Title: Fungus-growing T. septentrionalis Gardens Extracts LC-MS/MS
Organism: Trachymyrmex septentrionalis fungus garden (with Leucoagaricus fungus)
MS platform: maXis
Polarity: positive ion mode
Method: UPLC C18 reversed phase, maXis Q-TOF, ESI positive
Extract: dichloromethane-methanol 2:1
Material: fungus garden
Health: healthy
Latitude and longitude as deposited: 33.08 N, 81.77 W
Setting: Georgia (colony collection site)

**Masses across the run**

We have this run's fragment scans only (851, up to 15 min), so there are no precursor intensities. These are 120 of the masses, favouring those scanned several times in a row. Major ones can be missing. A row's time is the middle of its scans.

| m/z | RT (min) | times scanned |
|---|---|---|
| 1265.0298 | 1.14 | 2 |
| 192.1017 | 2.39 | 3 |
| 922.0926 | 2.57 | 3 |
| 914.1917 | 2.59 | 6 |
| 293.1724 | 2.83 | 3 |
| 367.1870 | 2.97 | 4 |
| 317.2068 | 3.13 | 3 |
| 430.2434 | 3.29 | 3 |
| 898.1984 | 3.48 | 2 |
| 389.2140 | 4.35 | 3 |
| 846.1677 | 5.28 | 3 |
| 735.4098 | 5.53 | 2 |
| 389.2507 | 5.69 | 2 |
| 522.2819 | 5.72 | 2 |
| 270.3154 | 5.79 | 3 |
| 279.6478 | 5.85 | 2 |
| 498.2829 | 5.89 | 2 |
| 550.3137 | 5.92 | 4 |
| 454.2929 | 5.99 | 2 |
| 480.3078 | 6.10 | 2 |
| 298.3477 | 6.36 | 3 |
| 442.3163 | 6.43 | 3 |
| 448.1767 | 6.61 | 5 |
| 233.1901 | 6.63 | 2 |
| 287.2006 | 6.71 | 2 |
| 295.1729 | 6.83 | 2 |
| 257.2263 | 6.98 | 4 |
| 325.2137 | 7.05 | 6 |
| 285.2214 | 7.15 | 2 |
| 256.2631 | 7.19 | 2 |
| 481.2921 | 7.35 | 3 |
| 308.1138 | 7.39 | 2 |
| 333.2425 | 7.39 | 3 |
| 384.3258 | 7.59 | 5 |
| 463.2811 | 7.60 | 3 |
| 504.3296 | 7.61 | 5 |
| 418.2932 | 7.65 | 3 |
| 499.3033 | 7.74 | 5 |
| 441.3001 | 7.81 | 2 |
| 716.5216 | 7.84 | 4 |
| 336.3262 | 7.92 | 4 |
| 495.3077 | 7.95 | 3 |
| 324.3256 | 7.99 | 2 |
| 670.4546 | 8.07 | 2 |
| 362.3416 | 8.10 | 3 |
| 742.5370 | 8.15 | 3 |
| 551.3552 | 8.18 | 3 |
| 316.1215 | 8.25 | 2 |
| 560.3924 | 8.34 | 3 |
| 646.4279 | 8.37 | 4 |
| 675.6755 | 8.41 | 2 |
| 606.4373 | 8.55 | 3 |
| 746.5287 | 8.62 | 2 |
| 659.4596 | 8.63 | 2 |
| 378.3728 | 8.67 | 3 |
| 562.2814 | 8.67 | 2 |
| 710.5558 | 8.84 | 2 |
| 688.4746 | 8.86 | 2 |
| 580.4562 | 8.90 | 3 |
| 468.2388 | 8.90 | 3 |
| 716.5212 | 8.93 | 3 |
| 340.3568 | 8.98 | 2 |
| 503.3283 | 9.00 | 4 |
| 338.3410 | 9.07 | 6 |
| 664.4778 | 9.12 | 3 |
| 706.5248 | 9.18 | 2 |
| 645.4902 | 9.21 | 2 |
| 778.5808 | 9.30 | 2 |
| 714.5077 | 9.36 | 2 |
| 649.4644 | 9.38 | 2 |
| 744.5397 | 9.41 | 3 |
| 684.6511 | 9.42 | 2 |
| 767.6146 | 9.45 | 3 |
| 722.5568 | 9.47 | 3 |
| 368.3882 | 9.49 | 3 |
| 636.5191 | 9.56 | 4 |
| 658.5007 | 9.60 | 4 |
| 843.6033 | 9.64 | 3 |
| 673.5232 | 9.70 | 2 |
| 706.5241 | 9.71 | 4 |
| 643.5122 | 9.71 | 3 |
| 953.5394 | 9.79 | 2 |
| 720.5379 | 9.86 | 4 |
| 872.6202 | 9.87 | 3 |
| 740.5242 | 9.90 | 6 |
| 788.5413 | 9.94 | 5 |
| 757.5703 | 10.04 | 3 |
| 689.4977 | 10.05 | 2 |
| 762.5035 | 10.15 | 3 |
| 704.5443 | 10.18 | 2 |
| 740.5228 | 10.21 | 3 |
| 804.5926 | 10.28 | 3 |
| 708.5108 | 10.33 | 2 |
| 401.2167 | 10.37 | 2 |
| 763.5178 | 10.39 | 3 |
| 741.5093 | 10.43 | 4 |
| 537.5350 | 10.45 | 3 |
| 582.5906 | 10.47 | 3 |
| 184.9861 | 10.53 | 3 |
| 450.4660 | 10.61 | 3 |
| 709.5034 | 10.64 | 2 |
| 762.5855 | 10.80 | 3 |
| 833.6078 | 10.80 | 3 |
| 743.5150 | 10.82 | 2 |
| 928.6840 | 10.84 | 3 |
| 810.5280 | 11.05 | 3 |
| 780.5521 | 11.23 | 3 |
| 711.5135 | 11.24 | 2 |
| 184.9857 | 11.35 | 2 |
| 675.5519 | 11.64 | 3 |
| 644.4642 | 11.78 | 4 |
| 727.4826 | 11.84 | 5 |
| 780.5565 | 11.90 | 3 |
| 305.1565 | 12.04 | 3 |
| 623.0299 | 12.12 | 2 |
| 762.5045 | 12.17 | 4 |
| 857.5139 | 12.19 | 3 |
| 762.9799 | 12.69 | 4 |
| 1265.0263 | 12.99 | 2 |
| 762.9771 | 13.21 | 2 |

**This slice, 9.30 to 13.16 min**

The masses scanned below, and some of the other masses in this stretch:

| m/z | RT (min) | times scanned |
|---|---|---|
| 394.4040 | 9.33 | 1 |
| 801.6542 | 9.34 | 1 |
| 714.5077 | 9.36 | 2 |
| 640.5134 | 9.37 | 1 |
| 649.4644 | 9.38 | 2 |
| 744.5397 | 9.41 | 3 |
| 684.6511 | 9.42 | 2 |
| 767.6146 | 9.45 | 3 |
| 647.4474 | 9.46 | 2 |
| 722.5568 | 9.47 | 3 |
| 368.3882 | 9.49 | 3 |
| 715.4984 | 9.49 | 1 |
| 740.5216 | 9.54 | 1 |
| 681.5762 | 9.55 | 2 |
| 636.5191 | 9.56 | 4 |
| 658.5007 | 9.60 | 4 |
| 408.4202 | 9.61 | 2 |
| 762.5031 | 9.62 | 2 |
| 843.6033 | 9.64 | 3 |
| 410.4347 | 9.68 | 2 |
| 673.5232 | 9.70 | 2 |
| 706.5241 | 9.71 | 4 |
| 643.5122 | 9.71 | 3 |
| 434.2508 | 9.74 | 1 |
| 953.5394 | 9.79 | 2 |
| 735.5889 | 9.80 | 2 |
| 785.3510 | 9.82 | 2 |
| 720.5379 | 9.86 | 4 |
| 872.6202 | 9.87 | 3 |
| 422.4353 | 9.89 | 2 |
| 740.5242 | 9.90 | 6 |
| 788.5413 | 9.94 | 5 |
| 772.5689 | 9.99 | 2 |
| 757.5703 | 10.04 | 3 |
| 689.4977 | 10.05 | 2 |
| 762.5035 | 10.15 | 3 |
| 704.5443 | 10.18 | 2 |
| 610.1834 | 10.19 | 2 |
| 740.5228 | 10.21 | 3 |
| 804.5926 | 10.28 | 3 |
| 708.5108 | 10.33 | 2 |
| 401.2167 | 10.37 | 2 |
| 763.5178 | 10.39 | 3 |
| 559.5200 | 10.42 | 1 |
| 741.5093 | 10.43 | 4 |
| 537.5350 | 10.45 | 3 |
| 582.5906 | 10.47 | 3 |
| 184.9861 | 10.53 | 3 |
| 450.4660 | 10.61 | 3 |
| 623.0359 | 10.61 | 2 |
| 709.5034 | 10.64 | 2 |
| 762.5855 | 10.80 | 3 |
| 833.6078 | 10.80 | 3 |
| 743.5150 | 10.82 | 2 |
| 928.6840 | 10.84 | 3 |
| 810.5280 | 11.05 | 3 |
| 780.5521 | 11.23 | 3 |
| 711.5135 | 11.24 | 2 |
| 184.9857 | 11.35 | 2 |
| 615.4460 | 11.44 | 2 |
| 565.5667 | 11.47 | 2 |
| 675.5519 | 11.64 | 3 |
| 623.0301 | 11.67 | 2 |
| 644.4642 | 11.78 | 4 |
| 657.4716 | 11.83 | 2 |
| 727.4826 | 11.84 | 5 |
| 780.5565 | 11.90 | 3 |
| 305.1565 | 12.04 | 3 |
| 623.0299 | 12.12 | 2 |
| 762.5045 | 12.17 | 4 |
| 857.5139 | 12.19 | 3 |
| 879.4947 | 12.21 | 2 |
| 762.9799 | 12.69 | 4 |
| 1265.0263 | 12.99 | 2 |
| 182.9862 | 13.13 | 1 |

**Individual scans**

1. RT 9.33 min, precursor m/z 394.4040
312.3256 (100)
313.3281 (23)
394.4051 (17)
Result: Ion C26H52NO+, likely [M+H]+ of C26H51NO; structure open. Likely class: Fatty Acyls.
Candidates for C26H51NO [M+H]+, with the chance of each: CCCCCCCCCCCCCCCCCCCC(=O)NC1CCCCC1 (in silico) (0.17) | something else (0.83)
Annotated peaks: m/z 312.3256 C20H42NO+ | m/z 394.4051 C26H52NO+ precursor

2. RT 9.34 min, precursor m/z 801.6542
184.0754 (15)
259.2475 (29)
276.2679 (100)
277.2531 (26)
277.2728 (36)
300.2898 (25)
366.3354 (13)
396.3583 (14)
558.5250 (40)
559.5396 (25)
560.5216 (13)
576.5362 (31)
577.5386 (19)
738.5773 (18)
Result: Tentatively the lipid HexCer 39:2;O3 (C45H85NO9, [M+NH4]+).
Annotated peaks: m/z 184.0754 C12H10NO+ | m/z 276.2679 C19H34N+ | m/z 277.2531 C19H33O+ | m/z 300.2898 C18H38NO2+ | m/z 366.3354 C23H44NO2+ | m/z 559.5396 C33H71N2O4+ | m/z 560.5216 C33H70NO5+ | m/z 576.5362 C37H70NO3+

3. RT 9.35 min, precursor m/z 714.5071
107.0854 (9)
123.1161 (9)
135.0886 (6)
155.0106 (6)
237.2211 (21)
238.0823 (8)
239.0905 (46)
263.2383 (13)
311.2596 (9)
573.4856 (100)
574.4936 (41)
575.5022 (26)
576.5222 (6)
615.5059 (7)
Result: [M+H]+ of PE 34:3, C39H72NO8P (rule-based lipid annotation).
Annotated peaks: m/z 107.0854 C8H11+ | m/z 123.1161 C9H15+ | m/z 155.0106 C3H8O5P+ | m/z 237.2211 C16H29O+ | m/z 238.0823 C8H17NO5P+ | m/z 239.0905 C12H15O5+ | m/z 263.2383 C18H31O+ | m/z 311.2596 C19H35O3+ | m/z 573.4856 C37H65O4+ | m/z 574.4936 C33H69NO4P+ | m/z 575.5022 C37H67O4+

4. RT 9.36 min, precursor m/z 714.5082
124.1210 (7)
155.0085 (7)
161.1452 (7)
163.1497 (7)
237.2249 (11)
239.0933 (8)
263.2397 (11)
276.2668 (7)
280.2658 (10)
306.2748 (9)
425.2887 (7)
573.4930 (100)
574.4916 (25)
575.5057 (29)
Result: phosphatidylethanolamine; PE 34:3; C39H72NO8P; [M+H]+.
Annotated peaks: m/z 239.0933 C12H15O5+ | m/z 276.2668 C19H34N+ | m/z 280.2658 C18H34NO+ | m/z 575.5057 C37H67O4+

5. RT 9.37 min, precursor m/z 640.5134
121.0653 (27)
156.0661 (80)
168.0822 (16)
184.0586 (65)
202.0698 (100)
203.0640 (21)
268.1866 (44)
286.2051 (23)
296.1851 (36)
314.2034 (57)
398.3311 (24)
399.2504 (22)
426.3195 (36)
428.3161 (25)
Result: Ion C37H70NO7+, likely [M+H]+ of C37H69NO7; structure open. Likely class: Carboxylic acids and derivatives.
Annotated peaks: m/z 121.0653 C8H9O+ | m/z 156.0661 C7H10NO3+ | m/z 168.0822 C12H10N+ | m/z 202.0698 C8H12NO5+ | m/z 296.1851 C16H26NO4+ | m/z 314.2034 C24H26+• | m/z 426.3195 C24H44NO5+

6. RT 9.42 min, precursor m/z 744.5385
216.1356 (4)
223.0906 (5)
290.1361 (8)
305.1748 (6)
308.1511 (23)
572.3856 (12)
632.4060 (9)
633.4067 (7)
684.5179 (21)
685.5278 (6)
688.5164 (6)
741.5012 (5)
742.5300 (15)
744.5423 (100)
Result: Mass differences fit C2H4O2 to 684.5179.

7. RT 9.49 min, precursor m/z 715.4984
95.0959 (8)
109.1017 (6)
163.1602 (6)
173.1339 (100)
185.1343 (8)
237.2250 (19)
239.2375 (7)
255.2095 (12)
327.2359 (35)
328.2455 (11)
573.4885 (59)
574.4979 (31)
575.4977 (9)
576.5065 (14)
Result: Small ions: 173.1339 C13H17+, 109.1017 C8H13+.

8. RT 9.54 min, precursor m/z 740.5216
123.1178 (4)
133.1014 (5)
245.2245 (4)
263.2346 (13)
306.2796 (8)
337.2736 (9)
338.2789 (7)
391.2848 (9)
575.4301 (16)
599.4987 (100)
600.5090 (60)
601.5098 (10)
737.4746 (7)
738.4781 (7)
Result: phosphatidylethanolamine; PE 36:4; C41H74NO8P; [M+H]+.
Annotated peaks: m/z 123.1178 C9H15+ | m/z 133.1014 C10H13+ | m/z 306.2796 C20H36NO+ | m/z 337.2736 C21H37O3+ | m/z 391.2848 C24H39O4+ | m/z 600.5090 C35H71NO4P+

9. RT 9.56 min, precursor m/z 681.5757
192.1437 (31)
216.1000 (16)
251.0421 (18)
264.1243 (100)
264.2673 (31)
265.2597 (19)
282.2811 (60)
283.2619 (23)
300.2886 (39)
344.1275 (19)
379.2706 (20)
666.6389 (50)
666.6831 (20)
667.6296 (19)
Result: Ion formula probably C40H77N2O6+. A better scan would help confirm this.

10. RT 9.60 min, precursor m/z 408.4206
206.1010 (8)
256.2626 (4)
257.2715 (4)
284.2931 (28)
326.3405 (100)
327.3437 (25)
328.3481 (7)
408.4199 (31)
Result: Ion C27H54NO+, likely [M+H]+ of C27H53NO; structure open. Likely class: Fatty Acyls.
Annotated peaks: m/z 284.2931 C18H38NO+ | m/z 326.3405 C21H44NO+ | m/z 408.4199 C27H54NO+ precursor

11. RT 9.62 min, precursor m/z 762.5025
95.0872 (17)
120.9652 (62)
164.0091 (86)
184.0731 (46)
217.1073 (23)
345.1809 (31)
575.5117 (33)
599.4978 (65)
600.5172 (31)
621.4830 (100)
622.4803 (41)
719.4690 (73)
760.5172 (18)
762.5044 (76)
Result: Comes out with scan 8, and together they fit one molecule, C41H74NO8P, as [M+H]+ there and [M+Na]+ here. That would make the ion C41H74NNaO8P+.
Annotated peaks: m/z 164.0091 C2H8NNaO4P+ | m/z 217.1073 C10H17O5+ | m/z 621.4830 C39H66NaO4+ | m/z 762.5044 C41H74NNaO8P+ precursor

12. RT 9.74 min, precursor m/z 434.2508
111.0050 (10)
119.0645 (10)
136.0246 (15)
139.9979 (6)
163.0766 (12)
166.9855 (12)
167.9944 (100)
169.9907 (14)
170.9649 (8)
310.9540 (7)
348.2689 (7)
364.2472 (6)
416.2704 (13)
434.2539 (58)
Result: Ion formula probably C25H40NOS2+.
Candidates for C25H39NOS2 [M+H]+, with the chance of each: CCCCCCCCCCCCCCCCCC(=O)Sc1nc2ccccc2s1 (in silico) (0.11) | something else (0.89)
Annotated peaks: m/z 136.0246 C4H10NS2+ | m/z 166.9855 C7H5NS2+• | m/z 167.9944 C7H6NS2+ | m/z 348.2689 C25H34N+ | m/z 434.2539 C25H40NOS2+ precursor

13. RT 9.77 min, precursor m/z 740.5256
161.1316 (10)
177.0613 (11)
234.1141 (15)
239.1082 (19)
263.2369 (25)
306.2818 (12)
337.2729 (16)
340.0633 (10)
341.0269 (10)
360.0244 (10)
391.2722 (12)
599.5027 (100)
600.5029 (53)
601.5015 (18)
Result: Fragments are those of a phosphatidylethanolamine. Mass fits PE 36:4, C41H74NO8P, as [M+H]+. Sum composition; the individual chains are not resolved.
Annotated peaks: m/z 161.1316 C12H17+ | m/z 234.1141 C13H16NO3+ | m/z 239.1082 C16H15O2+ | m/z 263.2369 C18H31O+ | m/z 306.2818 C20H36NO+ | m/z 337.2729 C21H37O3+ | m/z 599.5027 C39H67O4+

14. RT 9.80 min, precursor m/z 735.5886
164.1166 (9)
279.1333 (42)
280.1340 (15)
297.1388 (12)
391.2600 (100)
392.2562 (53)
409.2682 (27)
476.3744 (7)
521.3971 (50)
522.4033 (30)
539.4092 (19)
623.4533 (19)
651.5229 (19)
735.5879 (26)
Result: Ion formula probably C43H79N2O7+.
Annotated peaks: m/z 279.1333 C14H19N2O4+ | m/z 391.2600 C22H35N2O4+ | m/z 409.2682 C22H37N2O5+ | m/z 476.3744 C29H50NO4+ | m/z 521.3971 C30H53N2O5+ | m/z 522.4033 C30H54N2O5+• | m/z 539.4092 C30H55N2O6+ | m/z 735.5879 C43H79N2O7+ precursor

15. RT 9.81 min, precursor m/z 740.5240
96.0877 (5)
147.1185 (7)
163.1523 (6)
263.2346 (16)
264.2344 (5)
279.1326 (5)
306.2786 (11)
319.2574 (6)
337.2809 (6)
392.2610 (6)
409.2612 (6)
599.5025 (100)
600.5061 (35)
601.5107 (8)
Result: Level 3: PE 36:4 | C41H74NO8P | [M+H]+.
Annotated peaks: m/z 264.2344 C17H30NO+ | m/z 306.2786 C20H36NO+ | m/z 392.2610 C26H34NO2+ | m/z 599.5025 C39H67O4+

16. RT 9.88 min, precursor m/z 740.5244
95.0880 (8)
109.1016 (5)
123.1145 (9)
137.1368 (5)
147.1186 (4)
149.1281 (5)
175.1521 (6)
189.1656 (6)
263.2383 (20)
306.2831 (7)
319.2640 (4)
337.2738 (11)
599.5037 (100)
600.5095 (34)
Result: [M+H]+ of PE 36:4, C41H74NO8P (rule-based lipid annotation).
Annotated peaks: m/z 109.1016 C8H13+ | m/z 263.2383 C18H31O+ | m/z 319.2640 C21H35O2+ | m/z 337.2738 C21H37O3+ | m/z 599.5037 C39H67O4+

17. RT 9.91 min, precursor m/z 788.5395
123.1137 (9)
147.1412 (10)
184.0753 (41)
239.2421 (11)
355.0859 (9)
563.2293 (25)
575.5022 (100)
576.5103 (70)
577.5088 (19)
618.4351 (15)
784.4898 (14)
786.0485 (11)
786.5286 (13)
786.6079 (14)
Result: Ion C42H79NO10P+, likely [M+H]+ of C42H78NO10P; structure open. Likely class: Glycerophospholipids.
Annotated peaks: m/z 184.0753 C12H10NO+ | m/z 575.5022 C37H67O4+ | m/z 618.4351 C29H65NO10P+

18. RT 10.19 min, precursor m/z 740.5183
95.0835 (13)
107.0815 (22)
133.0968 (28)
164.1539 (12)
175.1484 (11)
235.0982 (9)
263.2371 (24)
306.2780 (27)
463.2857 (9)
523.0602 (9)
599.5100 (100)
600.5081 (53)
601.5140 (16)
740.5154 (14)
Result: PE 36:4, C41H74NO8P, [M+H]+; phosphatidylethanolamine by its class-specific fragments. Sum composition; the individual chains are not resolved.
Annotated peaks: m/z 175.1484 C13H19+ | m/z 235.0982 C13H15O4+ | m/z 263.2371 C18H31O+ | m/z 306.2780 C20H36NO+ | m/z 600.5081 C35H71NO4P+ | m/z 740.5154 C41H75NO8P+ precursor

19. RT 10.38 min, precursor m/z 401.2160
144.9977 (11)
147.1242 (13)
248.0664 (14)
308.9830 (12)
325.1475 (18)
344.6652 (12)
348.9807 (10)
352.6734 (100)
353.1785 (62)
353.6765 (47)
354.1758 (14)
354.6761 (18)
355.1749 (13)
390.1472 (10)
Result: Mass differences fit C2H6O to 355.1749. Small ions: 147.1242 C5H15N4O+.

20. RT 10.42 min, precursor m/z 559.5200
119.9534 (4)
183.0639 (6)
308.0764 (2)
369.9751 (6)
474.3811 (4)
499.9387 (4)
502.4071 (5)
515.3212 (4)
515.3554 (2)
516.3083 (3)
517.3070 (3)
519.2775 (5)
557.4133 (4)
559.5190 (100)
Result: Ion formula C34H68N2NaO2+; adduct and structure open. Another ion of the same compound would help confirm this.

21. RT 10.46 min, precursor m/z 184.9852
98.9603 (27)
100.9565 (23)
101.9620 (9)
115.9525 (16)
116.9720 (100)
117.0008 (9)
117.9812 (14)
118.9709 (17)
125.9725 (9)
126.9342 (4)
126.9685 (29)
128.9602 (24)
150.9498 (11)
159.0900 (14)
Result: Likely inorganic or metal-containing ion.

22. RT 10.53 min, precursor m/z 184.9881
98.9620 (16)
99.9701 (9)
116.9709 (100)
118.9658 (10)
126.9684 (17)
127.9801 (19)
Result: Likely inorganic or metal-containing ion.

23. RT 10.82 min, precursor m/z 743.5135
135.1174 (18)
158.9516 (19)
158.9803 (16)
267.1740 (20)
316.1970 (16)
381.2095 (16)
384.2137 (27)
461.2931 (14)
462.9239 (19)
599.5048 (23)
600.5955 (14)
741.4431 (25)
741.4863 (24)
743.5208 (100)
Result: Small ions: 135.1174 C10H15+.

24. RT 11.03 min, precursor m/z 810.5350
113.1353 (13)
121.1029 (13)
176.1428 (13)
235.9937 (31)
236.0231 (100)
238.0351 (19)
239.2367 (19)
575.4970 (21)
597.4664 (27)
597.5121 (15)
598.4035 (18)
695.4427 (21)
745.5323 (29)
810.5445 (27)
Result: Ion formula probably C44H76NO12+.

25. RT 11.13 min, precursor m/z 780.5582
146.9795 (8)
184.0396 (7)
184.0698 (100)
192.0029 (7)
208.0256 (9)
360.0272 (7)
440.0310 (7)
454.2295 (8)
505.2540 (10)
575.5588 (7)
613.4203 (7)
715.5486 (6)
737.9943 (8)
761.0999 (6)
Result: Ion formula probably C44H79NO8P+. A better scan would help confirm this.

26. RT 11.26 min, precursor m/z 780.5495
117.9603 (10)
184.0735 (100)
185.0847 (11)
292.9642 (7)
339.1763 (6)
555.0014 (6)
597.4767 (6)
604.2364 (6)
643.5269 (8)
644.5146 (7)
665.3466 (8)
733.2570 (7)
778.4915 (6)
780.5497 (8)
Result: PC 36:5, C44H78NO8P, [M+H]+; phosphatidylcholine by its class-specific fragments.
Annotated peaks: m/z 184.0735 C5H15NO4P+ | m/z 185.0847 C12H11NO+• | m/z 339.1763 C25H23O+ | m/z 780.5497 C44H79NO8P+ precursor

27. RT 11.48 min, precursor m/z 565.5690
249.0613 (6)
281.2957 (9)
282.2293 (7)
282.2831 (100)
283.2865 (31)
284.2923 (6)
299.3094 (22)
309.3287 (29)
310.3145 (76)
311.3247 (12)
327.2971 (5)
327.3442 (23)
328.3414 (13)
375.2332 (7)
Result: Ion formula C36H73N2O2+; adduct and structure open. A better scan would help confirm this. Much of the strong signal is not assigned to this ion.

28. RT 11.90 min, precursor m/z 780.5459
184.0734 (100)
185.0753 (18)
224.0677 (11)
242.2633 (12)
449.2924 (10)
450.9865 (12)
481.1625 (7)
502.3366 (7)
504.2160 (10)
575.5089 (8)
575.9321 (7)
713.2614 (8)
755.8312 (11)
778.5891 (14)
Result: Ion C44H79NO8P+, likely [M+H]+ of C44H78NO8P; structure open. Likely class: Glycerophospholipids. A better scan would help confirm this.
Annotated peaks: m/z 184.0734 C5H15NO4P+ | m/z 224.0677 C7H15NO5P+

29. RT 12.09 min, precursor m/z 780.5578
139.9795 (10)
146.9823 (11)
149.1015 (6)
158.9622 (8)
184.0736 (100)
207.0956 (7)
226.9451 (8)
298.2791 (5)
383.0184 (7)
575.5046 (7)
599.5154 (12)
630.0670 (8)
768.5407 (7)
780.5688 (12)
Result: Ion C44H79NO8P+, likely [M+H]+ of C44H78NO8P; structure open. A better scan would help confirm this.
Annotated peaks: m/z 184.0736 C5H15NO4P+ | m/z 575.5046 C37H67O4+

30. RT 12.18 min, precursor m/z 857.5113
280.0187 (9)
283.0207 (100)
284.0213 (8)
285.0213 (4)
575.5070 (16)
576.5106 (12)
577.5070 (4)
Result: Probably PI 34:2, C43H79O13P, as [M+Na]+.
Annotated peaks: m/z 575.5070 C37H67O4+

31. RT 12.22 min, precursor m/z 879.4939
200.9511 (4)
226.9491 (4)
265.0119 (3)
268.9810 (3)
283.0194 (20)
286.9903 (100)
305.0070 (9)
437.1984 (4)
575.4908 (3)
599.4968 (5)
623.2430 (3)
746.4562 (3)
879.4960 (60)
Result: Appears at about the same time as scan 30, and together they fit one molecule, C43H79O13P, as [M+Na]+ there and [M+2Na-H]+ here. From this scan alone: Ion formula probably C45H77NaO13P+. A better scan would help confirm this.

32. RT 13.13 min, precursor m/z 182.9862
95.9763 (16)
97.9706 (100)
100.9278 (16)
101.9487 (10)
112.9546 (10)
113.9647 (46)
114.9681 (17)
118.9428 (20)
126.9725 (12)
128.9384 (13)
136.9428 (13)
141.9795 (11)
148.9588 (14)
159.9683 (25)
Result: Likely inorganic or metal-containing ion.

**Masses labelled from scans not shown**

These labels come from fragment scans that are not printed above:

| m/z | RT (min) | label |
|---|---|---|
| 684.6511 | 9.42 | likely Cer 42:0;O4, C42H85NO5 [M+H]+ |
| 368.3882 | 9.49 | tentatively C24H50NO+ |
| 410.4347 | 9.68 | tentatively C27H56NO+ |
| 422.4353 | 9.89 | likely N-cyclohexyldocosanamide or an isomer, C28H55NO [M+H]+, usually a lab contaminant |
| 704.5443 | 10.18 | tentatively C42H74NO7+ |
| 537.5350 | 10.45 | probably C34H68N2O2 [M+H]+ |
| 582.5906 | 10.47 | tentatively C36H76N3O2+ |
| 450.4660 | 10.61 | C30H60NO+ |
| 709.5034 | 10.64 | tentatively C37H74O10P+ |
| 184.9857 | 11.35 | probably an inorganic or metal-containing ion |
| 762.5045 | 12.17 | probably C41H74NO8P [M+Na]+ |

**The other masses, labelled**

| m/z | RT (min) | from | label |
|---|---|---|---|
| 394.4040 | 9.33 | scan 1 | probably C26H51NO [M+H]+ |
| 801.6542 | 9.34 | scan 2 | tentatively HexCer 39:2;O3, C45H85NO9 [M+NH4]+ |
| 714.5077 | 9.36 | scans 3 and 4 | PE 34:3, C39H72NO8P [M+H]+ |
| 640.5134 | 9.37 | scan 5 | probably C37H69NO7 [M+H]+ |
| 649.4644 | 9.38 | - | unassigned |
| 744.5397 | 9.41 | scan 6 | unassigned |
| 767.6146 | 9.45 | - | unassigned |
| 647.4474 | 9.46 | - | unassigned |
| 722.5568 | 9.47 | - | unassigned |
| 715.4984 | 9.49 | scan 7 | unassigned |
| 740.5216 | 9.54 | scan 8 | PE 36:4, C41H74NO8P [M+H]+ |
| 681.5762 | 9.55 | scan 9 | tentatively C40H77N2O6+ |
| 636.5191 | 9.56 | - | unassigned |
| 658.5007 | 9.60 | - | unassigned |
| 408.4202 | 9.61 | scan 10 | probably C27H53NO [M+H]+ |
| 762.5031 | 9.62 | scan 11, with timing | probably [M+Na]+ of the molecule that gives 740.5216 (PE 36:4) |
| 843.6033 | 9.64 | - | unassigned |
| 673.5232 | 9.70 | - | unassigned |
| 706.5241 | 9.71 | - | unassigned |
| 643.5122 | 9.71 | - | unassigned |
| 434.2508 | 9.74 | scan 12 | tentatively C25H40NOS2+ |
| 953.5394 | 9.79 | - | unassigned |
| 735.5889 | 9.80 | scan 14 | tentatively C43H79N2O7+ |
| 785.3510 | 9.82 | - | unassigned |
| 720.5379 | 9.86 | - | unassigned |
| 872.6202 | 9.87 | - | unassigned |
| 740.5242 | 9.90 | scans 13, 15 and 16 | PE 36:4, C41H74NO8P [M+H]+ |
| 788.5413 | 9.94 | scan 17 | probably C42H78NO10P [M+H]+ |
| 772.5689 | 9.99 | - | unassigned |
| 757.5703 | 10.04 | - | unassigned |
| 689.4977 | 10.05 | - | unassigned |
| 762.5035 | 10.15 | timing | probably [M+Na]+ of the molecule that gives 740.5228 (PE 36:4) |
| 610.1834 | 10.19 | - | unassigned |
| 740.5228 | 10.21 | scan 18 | PE 36:4, C41H74NO8P [M+H]+ |
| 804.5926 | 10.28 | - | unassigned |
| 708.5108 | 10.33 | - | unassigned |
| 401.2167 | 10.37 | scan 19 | unassigned |
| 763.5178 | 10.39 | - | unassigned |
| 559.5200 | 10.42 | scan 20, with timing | probably [M+Na]+ of the molecule that gives 537.5350 (C34H68N2O2) |
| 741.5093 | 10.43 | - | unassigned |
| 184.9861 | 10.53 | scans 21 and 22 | probably an inorganic or metal-containing ion |
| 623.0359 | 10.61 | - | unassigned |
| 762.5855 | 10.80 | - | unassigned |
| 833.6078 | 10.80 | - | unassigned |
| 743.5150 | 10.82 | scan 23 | unassigned |
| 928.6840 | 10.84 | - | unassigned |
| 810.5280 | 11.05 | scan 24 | tentatively C44H76NO12+ |
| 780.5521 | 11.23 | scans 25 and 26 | PC 36:5, C44H78NO8P [M+H]+ |
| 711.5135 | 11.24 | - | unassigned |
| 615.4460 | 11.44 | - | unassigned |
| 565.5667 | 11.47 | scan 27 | probably C36H73N2O2+ (the spectrum may be mixed) |
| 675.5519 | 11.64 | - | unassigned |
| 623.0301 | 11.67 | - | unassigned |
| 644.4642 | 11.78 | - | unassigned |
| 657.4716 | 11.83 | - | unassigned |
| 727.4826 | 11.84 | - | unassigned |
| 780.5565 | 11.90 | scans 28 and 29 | probably C44H78NO8P [M+H]+ |
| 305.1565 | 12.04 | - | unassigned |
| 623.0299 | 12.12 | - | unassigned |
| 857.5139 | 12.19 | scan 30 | likely PI 34:2, C43H79O13P [M+Na]+ |
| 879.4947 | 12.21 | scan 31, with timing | tentatively C45H77NaO13P+, though it may just be [M+2Na-H]+ of the molecule that gives 857.5139 (likely PI 34:2) |
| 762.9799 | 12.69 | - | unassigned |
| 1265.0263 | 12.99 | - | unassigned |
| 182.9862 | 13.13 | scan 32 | probably an inorganic or metal-containing ion |

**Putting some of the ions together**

- At 9.54 min, 2 masses probably come from one molecule, PE 36:4 (C41H74NO8P): 740.5216 [M+H]+ and 762.5031 [M+Na]+.
- At 10.21 min, 2 masses probably come from one molecule, PE 36:4 (C41H74NO8P): 740.5228 [M+H]+ and 762.5035 [M+Na]+.
- At 10.45 min, 2 masses probably come from one molecule, C34H68N2O2: 537.5350 [M+H]+ and 559.5200 [M+Na]+.